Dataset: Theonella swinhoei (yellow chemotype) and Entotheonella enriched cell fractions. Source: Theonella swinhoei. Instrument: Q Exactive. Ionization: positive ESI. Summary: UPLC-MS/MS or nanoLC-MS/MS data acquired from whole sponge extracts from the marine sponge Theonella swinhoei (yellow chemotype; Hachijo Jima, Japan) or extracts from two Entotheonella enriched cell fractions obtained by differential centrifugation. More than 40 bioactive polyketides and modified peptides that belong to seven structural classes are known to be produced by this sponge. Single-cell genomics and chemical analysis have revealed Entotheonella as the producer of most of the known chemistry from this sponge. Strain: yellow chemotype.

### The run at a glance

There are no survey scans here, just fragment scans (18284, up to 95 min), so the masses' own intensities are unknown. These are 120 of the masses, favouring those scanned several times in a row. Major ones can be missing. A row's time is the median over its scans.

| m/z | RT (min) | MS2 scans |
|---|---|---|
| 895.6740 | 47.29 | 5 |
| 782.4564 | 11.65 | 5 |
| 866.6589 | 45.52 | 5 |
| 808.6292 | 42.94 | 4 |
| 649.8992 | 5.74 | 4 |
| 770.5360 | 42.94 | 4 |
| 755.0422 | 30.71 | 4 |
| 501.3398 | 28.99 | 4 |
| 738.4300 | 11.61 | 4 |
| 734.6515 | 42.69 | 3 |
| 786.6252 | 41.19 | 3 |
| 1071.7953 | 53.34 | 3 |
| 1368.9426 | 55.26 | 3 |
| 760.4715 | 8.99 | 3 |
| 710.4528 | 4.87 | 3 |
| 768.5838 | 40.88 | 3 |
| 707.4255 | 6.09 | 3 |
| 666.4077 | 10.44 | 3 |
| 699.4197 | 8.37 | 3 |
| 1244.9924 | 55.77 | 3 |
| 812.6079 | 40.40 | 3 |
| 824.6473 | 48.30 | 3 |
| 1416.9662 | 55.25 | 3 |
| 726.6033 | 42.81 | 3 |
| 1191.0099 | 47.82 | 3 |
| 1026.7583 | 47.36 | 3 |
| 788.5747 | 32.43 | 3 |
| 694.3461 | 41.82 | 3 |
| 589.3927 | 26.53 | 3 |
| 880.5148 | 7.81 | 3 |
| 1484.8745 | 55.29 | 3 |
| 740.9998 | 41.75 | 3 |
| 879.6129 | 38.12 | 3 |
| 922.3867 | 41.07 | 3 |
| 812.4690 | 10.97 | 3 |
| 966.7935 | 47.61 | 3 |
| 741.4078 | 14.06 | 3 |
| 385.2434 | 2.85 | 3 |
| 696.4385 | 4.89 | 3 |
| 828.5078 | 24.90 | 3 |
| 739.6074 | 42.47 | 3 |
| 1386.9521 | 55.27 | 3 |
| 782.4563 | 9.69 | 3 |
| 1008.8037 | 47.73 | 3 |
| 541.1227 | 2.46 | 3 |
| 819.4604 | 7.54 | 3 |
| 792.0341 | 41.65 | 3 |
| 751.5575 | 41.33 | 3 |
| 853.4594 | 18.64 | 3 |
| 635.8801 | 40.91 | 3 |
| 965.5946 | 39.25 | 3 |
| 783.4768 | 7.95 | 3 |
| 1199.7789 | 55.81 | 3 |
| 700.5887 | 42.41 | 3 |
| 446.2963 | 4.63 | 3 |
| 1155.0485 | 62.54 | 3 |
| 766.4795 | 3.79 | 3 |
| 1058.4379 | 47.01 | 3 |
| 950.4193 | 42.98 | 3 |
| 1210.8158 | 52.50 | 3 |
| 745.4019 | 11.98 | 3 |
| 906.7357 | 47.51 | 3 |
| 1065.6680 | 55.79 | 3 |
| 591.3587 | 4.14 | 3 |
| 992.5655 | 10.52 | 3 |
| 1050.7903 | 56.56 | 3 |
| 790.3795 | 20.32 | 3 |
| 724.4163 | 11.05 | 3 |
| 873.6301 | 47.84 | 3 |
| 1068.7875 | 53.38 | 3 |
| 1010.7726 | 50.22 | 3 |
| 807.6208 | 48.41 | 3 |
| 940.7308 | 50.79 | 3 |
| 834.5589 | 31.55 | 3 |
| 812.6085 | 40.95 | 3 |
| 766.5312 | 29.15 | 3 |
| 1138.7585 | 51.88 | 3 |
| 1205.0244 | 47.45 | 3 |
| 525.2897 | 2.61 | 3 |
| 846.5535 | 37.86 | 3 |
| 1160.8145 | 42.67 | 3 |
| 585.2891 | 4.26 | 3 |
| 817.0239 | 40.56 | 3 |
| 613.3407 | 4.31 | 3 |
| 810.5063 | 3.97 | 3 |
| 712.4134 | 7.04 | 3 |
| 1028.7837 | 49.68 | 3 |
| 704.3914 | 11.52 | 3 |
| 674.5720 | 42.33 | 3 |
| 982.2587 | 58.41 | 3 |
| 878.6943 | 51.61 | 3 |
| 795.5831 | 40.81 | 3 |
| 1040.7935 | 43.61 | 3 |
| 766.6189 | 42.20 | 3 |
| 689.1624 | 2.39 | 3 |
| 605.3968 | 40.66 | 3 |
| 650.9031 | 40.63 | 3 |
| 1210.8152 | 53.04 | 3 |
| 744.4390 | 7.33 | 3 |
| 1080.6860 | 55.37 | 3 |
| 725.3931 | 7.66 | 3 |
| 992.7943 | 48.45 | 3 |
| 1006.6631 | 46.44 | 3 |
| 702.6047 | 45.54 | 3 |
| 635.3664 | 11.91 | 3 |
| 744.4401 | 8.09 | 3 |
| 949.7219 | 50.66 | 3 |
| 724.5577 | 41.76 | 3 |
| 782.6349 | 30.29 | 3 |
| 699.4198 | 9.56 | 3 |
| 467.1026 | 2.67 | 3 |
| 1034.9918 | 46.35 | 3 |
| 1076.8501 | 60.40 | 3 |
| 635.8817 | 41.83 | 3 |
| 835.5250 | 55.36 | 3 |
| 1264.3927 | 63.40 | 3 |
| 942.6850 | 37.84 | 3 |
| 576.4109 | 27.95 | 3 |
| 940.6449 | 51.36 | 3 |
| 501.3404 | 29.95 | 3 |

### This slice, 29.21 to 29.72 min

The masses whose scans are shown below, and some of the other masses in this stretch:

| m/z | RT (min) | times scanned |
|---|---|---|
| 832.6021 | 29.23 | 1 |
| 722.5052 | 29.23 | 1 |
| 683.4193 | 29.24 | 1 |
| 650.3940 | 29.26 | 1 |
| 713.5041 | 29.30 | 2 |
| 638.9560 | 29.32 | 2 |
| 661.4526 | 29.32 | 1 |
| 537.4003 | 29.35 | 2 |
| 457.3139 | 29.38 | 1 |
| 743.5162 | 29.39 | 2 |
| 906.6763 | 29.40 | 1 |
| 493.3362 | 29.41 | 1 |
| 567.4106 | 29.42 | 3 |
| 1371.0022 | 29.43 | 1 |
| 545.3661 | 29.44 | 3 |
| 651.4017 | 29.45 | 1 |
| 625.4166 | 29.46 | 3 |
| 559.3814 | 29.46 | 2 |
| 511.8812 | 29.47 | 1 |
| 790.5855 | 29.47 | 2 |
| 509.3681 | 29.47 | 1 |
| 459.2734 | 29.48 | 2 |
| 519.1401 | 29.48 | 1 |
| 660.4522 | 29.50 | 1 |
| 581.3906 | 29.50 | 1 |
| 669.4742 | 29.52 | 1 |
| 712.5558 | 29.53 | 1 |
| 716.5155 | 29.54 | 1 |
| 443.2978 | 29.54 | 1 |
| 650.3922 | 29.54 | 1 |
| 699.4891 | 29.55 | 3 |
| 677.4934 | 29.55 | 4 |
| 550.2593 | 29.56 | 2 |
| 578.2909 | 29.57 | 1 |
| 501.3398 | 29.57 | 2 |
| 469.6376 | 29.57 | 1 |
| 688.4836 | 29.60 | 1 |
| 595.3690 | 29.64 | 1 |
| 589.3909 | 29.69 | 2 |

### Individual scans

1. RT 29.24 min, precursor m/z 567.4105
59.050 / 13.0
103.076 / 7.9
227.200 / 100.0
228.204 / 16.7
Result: [M+H]+ of C29H58O10; a weak lead is CCCCCCCCCCCC(=O)OCCOCCOCCOCCOCCOCCOCCOCCOC or something close to it. Estimated probability 0.69.
Annotated peaks: 59.050 C3H7O+; 103.076 C5H11O2+; 227.200 C14H27O2+

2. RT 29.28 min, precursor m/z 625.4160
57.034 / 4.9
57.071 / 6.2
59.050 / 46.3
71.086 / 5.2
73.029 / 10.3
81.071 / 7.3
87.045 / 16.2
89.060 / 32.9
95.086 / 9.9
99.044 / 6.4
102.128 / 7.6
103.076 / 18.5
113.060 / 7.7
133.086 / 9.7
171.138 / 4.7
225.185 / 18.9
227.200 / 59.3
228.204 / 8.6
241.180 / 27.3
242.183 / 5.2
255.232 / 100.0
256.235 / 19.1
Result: Low-mass fragments fit 102.128 C6H16N+, 89.060 C4H9O2+, 87.045 C4H7O2+, 81.071 C6H9+, 73.029 C3H5O2+, 71.086 C5H11+, 59.050 C3H7O+, 57.071 C4H9+. Tentative formulas, best first: C31H61O12+ 0.29. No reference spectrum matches.

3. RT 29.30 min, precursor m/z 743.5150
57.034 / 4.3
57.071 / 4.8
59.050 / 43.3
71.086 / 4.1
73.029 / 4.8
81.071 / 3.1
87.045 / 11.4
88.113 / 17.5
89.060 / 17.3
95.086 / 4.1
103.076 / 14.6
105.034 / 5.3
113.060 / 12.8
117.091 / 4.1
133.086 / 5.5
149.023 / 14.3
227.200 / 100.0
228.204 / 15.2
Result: [M+H]+ of C37H74O14; a weak lead is CCCCCCCCCCCC(=O)OCCOCCOCCOCCOCCOCCOCCOCCOCCOCCOCCOCCOC or something close to it. Estimated probability 0.60.
Annotated peaks: 57.034 C3H5O+; 57.071 C4H9+; 59.050 C3H7O+; 71.086 C5H11+; 73.029 C3H5O2+; 87.045 C4H7O2+; 89.060 C4H9O2+; 95.086 C7H11+; 103.076 C5H11O2+; 105.034 C7H5O+; 113.060 C6H9O2+; 117.091 C6H13O2+; 227.200 C14H27O2+

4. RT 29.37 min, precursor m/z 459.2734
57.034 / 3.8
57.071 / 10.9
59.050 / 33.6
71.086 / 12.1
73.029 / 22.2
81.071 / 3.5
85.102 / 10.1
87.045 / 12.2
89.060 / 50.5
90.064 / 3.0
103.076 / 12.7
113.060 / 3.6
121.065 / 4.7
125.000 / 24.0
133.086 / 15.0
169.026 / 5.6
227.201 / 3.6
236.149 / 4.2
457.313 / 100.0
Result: Tentative composition C20H44O9P+. Estimated probability 0.81.
Annotated peaks: 57.071 C4H9+; 59.050 C3H7O+; 71.086 C5H11+; 73.029 C3H5O2+; 85.102 C6H13+; 87.045 C4H7O2+; 89.060 C4H9O2+; 103.076 C5H11O2+; 121.065 C8H9O+; 125.000 C2H6O4P+; 169.026 C4H10O5P+

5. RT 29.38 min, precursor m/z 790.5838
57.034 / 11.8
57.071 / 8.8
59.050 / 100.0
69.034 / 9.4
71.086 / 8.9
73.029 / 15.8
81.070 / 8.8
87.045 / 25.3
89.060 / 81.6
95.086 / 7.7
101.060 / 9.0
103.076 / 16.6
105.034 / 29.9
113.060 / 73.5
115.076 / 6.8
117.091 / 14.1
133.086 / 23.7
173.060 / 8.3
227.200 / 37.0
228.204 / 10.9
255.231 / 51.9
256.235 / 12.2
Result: Low-mass fragments fit 89.060 C4H9O2+, 87.045 C4H7O2+, 73.029 C3H5O2+, 71.086 C5H11+, 59.050 C3H7O+, 57.071 C4H9+, 57.034 C3H5O+. Formula: undetermined. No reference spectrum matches.

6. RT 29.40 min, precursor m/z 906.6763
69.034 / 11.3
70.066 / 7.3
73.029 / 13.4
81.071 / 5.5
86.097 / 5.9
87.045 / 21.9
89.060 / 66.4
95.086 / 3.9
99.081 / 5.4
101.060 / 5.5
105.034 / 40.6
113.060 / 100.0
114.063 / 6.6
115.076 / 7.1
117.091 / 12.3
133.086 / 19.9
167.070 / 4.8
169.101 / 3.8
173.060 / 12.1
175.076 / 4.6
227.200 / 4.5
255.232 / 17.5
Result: Low-mass fragments fit 89.060 C4H9O2+, 87.045 C4H7O2+, 86.097 C5H12N+, 81.071 C6H9+, 73.029 C3H5O2+, 70.066 C4H8N+. Formula: undetermined. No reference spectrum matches.

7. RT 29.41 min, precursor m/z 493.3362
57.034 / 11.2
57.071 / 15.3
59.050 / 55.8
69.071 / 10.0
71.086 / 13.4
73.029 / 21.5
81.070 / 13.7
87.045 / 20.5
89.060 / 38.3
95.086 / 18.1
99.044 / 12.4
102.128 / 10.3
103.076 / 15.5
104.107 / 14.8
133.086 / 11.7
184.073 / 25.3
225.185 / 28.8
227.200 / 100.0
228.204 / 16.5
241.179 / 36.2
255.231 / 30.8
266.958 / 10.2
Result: Low-mass fragments fit 104.107 C5H14NO+, 102.128 C6H16N+, 89.060 C4H9O2+, 87.045 C4H7O2+, 73.029 C3H5O2+, 71.086 C5H11+, 69.071 C5H9+, 59.050 C3H7O+, 57.071 C4H9+, 57.034 C3H5O+. Formula: undetermined. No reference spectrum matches.

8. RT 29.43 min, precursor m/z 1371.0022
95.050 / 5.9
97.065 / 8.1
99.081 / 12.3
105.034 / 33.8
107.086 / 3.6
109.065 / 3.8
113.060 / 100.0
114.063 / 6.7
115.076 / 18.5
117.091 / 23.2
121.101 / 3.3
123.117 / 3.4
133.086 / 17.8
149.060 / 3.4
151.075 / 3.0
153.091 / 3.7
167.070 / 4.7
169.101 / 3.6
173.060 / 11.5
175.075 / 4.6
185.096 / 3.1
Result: A weak lead: CL 64:0, C73H142O17P2, [M+NH4]+. Estimated probability 0.51.
Annotated peaks: 95.050 C6H7O+; 97.065 C6H9O+; 99.081 C6H11O+; 105.034 C7H5O+; 113.060 C6H9O2+; 115.076 C6H11O2+; 117.091 C6H13O2+; 167.070 C9H11O3+; 175.075 C11H11O2+

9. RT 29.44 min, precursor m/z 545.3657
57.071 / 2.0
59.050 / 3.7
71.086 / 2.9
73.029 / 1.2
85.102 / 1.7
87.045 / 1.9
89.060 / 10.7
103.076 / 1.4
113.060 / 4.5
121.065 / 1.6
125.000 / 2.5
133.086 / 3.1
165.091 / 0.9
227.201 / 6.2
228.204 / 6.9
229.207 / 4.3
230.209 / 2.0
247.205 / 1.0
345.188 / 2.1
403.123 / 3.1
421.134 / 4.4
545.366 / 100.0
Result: Low-mass fragments fit 89.060 C4H9O2+, 87.045 C4H7O2+, 85.102 C6H13+, 73.029 C3H5O2+, 71.086 C5H11+, 59.050 C3H7O+, 57.071 C4H9+. Formula: undetermined. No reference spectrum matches.

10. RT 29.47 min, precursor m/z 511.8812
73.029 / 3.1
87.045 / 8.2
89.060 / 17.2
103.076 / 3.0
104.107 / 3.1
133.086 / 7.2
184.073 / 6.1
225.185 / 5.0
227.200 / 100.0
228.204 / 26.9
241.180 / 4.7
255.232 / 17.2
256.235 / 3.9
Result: Low-mass fragments fit 89.060 C4H9O2+, 87.045 C4H7O2+. Formula: undetermined. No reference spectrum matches.

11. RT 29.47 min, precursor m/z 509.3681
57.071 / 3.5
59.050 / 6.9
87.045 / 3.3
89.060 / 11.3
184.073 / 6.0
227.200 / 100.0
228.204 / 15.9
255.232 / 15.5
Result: Tentative composition C26H53O9+. Estimated probability 0.77.
Annotated peaks: 59.050 C3H7O+; 89.060 C4H9O2+; 227.200 C14H27O2+; 255.232 C16H31O2+

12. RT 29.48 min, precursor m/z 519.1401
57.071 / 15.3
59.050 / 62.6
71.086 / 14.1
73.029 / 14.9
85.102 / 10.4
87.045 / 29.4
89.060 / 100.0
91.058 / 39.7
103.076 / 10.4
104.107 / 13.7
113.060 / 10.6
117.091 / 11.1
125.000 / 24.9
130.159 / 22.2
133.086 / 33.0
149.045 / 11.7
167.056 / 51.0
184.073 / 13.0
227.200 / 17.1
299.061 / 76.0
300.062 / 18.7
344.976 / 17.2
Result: Reads as siloxane background ion. Estimated probability 0.95.

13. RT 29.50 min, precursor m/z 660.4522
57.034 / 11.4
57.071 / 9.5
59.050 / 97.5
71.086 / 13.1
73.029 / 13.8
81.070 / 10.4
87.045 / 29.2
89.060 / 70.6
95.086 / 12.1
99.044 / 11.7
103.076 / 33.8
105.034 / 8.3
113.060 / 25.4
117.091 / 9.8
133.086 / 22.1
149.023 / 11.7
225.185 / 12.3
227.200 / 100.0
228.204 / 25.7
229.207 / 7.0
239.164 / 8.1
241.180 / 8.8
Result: Low-mass fragments fit 89.060 C4H9O2+, 87.045 C4H7O2+, 81.070 C6H9+, 73.029 C3H5O2+, 71.086 C5H11+, 59.050 C3H7O+, 57.071 C4H9+, 57.034 C3H5O+. Formula: undetermined. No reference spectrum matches.

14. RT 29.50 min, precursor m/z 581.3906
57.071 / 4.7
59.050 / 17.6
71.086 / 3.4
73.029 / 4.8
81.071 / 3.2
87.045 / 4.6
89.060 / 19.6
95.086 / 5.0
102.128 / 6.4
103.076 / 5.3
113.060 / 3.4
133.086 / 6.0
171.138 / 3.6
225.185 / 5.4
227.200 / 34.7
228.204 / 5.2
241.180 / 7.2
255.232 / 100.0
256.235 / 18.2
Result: Low-mass fragments fit 102.128 C6H16N+, 89.060 C4H9O2+, 59.050 C3H7O+. Formula: undetermined. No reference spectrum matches.

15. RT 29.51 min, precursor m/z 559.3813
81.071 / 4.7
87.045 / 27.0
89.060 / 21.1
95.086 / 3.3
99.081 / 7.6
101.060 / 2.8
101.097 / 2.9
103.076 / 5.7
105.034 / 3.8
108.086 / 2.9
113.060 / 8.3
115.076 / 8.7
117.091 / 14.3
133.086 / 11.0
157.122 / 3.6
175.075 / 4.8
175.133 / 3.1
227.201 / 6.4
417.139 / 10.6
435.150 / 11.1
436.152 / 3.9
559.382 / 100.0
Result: [M+Na]+ of C28H56O9; a weak lead is CCCCCCCCCCCCCC(=O)OCCOCCOCCOCCOCCOCCOCCO or something close to it. Estimated probability 0.69. Class: Fatty Acyls. Another ion of the same compound would help confirm this.
Annotated peaks: 81.071 C6H9+; 87.045 C4H7O2+; 89.060 C4H9O2+; 95.086 C7H11+; 99.081 C6H11O+; 101.060 C5H9O2+; 101.097 C6H13O+; 103.076 C5H11O2+; 105.034 C7H5O+; 113.060 C6H9O2+; 115.076 C6H11O2+; 117.091 C6H13O2+; 157.122 C9H17O2+; 175.133 C9H19O3+; 227.201 C14H27O2+; 559.382 C28H56NaO9+ precursor

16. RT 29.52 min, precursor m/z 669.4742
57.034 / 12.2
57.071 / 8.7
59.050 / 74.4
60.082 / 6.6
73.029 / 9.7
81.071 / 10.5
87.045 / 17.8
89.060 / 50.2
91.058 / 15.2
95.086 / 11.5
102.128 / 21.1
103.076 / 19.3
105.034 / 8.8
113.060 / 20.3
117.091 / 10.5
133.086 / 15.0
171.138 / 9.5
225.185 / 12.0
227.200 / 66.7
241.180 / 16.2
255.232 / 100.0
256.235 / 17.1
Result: Low-mass fragments fit 102.128 C6H16N+, 89.060 C4H9O2+, 87.045 C4H7O2+, 81.071 C6H9+, 73.029 C3H5O2+, 60.082 C3H10N+, 59.050 C3H7O+, 57.071 C4H9+, 57.034 C3H5O+. Formula: undetermined. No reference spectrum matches.

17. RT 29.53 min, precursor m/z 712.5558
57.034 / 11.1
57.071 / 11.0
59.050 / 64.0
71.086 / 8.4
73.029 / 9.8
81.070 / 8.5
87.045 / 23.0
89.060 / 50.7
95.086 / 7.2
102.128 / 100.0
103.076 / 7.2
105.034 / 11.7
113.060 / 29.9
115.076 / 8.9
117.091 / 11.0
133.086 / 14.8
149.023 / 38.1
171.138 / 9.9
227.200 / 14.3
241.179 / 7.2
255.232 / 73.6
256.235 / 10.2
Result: Low-mass fragments fit 102.128 C6H16N+, 89.060 C4H9O2+, 87.045 C4H7O2+, 73.029 C3H5O2+, 71.086 C5H11+, 59.050 C3H7O+, 57.071 C4H9+, 57.034 C3H5O+. Formula: undetermined. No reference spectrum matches.

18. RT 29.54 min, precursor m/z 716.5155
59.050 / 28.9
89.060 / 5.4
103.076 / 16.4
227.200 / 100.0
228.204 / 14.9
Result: [M+NH4]+ of C35H70O13; a weak lead is CCCCCCCCCCCC(=O)OCCOCCOCCOCCOCCOCCOCCOCCOCCOCCOCCOC or something close to it. Estimated probability 0.64.
Annotated peaks: 59.050 C3H7O+; 89.060 C4H9O2+; 103.076 C5H11O2+; 227.200 C14H27O2+

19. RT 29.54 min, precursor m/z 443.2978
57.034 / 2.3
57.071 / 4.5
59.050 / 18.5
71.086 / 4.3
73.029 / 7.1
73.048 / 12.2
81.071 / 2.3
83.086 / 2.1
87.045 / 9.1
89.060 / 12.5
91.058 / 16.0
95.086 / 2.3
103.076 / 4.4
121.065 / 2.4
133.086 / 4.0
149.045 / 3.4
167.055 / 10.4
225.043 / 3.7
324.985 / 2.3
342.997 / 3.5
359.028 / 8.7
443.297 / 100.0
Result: Low-mass fragments fit 89.060 C4H9O2+, 87.045 C4H7O2+, 83.086 C6H11+, 81.071 C6H9+, 73.029 C3H5O2+, 71.086 C5H11+, 59.050 C3H7O+, 57.071 C4H9+, 57.034 C3H5O+. Formula: undetermined. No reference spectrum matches.

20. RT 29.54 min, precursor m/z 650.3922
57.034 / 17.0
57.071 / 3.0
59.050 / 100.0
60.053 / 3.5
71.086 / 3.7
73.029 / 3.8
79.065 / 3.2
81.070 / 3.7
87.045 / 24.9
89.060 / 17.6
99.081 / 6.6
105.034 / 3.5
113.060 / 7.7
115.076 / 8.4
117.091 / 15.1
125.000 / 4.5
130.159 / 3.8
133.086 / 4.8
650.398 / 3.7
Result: Low-mass fragments fit 89.060 C4H9O2+, 87.045 C4H7O2+, 59.050 C3H7O+, 57.034 C3H5O+. Formula: undetermined. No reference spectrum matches.

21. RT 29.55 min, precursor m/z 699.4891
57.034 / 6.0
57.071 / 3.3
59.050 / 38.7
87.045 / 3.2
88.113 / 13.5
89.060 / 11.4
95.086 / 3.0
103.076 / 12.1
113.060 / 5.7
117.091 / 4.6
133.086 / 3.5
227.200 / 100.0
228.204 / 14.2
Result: [M+H]+ of C35H70O13; a weak lead is CCCCCCCCCCCC(=O)OCCOCCOCCOCCOCCOCCOCCOCCOCCOCCOCCOC or something close to it. Estimated probability 0.67.
Annotated peaks: 57.034 C3H5O+; 59.050 C3H7O+; 89.060 C4H9O2+; 103.076 C5H11O2+; 113.060 C6H9O2+; 117.091 C6H13O2+; 227.200 C14H27O2+

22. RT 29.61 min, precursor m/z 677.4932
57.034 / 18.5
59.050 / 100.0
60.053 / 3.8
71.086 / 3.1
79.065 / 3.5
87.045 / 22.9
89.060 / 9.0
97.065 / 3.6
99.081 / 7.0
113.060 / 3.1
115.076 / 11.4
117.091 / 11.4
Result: Low-mass fragments fit 89.060 C4H9O2+, 87.045 C4H7O2+, 59.050 C3H7O+, 57.034 C3H5O+. Formula: undetermined. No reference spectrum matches.

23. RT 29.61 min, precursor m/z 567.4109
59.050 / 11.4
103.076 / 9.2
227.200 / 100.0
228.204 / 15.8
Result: [M+H]+ of C29H58O10; a weak lead is CCCCCCCCCCCC(=O)OCCOCCOCCOCCOCCOCCOCCOCCOC or something close to it. Estimated probability 0.69.
Annotated peaks: 59.050 C3H7O+; 103.076 C5H11O2+; 227.200 C14H27O2+

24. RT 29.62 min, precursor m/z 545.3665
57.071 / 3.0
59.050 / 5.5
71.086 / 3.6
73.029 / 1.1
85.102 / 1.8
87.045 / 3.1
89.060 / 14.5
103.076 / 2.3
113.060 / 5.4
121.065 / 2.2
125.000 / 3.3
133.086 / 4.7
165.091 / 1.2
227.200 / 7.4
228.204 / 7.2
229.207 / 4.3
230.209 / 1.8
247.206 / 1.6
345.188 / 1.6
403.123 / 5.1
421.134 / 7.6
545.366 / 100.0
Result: [M+Na]+ of C27H54O9; a weak lead is CCCCCCCCCCCC(=O)OCCOCCOCCOCCOCCOCCOCCOC or something close to it. Another ion of the same compound would help confirm this. Estimated probability 0.60.
Annotated peaks: 57.071 C4H9+; 59.050 C3H7O+; 71.086 C5H11+; 73.029 C3H5O2+; 85.102 C6H13+; 87.045 C4H7O2+; 89.060 C4H9O2+; 103.076 C5H11O2+; 113.060 C6H9O2+; 121.065 C8H9O+; 165.091 C10H13O2+; 227.200 C14H27O2+; 345.188 C15H30NaO7+; 545.366 C27H54NaO9+ precursor

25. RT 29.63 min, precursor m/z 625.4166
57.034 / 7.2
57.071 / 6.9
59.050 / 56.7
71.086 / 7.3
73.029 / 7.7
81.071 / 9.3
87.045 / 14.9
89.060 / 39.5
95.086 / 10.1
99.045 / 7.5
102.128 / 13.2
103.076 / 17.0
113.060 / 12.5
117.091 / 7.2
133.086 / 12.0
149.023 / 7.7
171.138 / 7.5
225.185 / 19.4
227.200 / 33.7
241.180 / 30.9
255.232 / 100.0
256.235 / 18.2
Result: Low-mass fragments fit 102.128 C6H16N+, 89.060 C4H9O2+, 87.045 C4H7O2+, 81.071 C6H9+, 73.029 C3H5O2+, 71.086 C5H11+, 59.050 C3H7O+, 57.071 C4H9+, 57.034 C3H5O+. Formula: undetermined. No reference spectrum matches.

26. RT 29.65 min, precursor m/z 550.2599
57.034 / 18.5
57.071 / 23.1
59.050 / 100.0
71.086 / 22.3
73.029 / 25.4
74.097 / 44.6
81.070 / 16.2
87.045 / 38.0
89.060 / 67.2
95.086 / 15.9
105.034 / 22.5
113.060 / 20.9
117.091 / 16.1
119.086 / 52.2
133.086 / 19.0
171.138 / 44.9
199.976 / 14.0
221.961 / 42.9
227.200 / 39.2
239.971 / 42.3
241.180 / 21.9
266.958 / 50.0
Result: Low-mass fragments fit 89.060 C4H9O2+, 87.045 C4H7O2+, 74.097 C4H12N+, 73.029 C3H5O2+, 71.086 C5H11+, 59.050 C3H7O+, 57.071 C4H9+, 57.034 C3H5O+. Formula: undetermined. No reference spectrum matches.

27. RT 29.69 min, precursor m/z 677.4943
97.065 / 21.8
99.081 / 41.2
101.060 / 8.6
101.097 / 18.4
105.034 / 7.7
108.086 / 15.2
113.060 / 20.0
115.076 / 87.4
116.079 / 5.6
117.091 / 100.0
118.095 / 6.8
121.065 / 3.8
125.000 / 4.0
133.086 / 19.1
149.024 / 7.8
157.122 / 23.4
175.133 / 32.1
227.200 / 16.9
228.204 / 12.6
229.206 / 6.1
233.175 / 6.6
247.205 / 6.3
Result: Tentative formulas, best first: C47H65O3+ 0.11; C40H69O8+ 0.08. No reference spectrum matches.

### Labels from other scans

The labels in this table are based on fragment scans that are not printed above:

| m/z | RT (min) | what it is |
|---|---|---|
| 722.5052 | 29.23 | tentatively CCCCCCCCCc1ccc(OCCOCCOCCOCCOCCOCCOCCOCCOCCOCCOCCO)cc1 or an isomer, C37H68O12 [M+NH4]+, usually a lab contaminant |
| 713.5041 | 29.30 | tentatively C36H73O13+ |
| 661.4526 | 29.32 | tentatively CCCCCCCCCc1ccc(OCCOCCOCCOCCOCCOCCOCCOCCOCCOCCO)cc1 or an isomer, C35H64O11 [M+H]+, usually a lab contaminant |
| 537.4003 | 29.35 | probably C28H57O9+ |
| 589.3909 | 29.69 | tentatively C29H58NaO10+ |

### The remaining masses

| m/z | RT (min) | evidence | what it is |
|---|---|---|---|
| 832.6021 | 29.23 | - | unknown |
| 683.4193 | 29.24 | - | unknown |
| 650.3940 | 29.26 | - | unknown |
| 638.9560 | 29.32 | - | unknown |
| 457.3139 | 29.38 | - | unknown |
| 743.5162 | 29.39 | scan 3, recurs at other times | tentatively CCCCCCCCCCCC(=O)OCCOCCOCCOCCOCCOCCOCCOCCOCCOCCOCCOCCOC or an isomer, C37H74O14 [M+H]+, usually a lab contaminant (perhaps background, or a peak's tail) |
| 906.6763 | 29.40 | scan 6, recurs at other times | unknown (perhaps background, or a peak's tail) |
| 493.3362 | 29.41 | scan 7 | unknown |
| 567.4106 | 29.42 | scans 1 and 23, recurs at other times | tentatively CCCCCCCCCCCC(=O)OCCOCCOCCOCCOCCOCCOCCOCCOC or an isomer, C29H58O10 [M+H]+, usually a lab contaminant (perhaps background, or a peak's tail) |
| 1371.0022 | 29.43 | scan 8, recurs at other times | tentatively CL 64:0, C73H142O17P2 [M+NH4]+ (perhaps background, or a peak's tail) |
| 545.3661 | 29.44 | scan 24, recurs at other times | tentatively CCCCCCCCCCCC(=O)OCCOCCOCCOCCOCCOCCOCCOC or an isomer, C27H54O9 [M+Na]+, usually a lab contaminant (perhaps background, or a peak's tail) |
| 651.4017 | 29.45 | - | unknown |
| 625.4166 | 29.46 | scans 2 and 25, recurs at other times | unknown (perhaps background, or a peak's tail) |
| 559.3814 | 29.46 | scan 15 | tentatively CCCCCCCCCCCCCC(=O)OCCOCCOCCOCCOCCOCCOCCO or an isomer, C28H56O9 [M+Na]+, usually a lab contaminant |
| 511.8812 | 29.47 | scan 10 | unknown |
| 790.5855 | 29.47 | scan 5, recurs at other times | unknown (perhaps background, or a peak's tail) |
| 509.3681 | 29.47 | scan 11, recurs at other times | tentatively C26H53O9+ (perhaps background, or a peak's tail) |
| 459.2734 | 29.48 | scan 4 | tentatively C20H44O9P+ |
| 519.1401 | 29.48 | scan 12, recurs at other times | probably a siloxane background ion (perhaps background, or a peak's tail) |
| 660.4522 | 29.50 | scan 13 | unknown |
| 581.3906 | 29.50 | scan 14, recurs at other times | unknown (perhaps background, or a peak's tail) |
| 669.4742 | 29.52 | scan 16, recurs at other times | unknown (perhaps background, or a peak's tail) |
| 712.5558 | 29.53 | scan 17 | unknown |
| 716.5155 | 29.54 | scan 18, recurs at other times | tentatively CCCCCCCCCCCC(=O)OCCOCCOCCOCCOCCOCCOCCOCCOCCOCCOCCOC or an isomer, C35H70O13 [M+NH4]+, usually a lab contaminant (perhaps background, or a peak's tail) |
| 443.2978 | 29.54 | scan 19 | unknown |
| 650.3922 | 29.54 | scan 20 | unknown |
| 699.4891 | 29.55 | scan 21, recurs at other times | tentatively CCCCCCCCCCCC(=O)OCCOCCOCCOCCOCCOCCOCCOCCOCCOCCOCCOC or an isomer, C35H70O13 [M+H]+, usually a lab contaminant (perhaps background, or a peak's tail) |
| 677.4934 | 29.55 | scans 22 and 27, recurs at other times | unknown (perhaps background, or a peak's tail) |
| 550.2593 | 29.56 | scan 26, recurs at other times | unknown (perhaps background, or a peak's tail) |
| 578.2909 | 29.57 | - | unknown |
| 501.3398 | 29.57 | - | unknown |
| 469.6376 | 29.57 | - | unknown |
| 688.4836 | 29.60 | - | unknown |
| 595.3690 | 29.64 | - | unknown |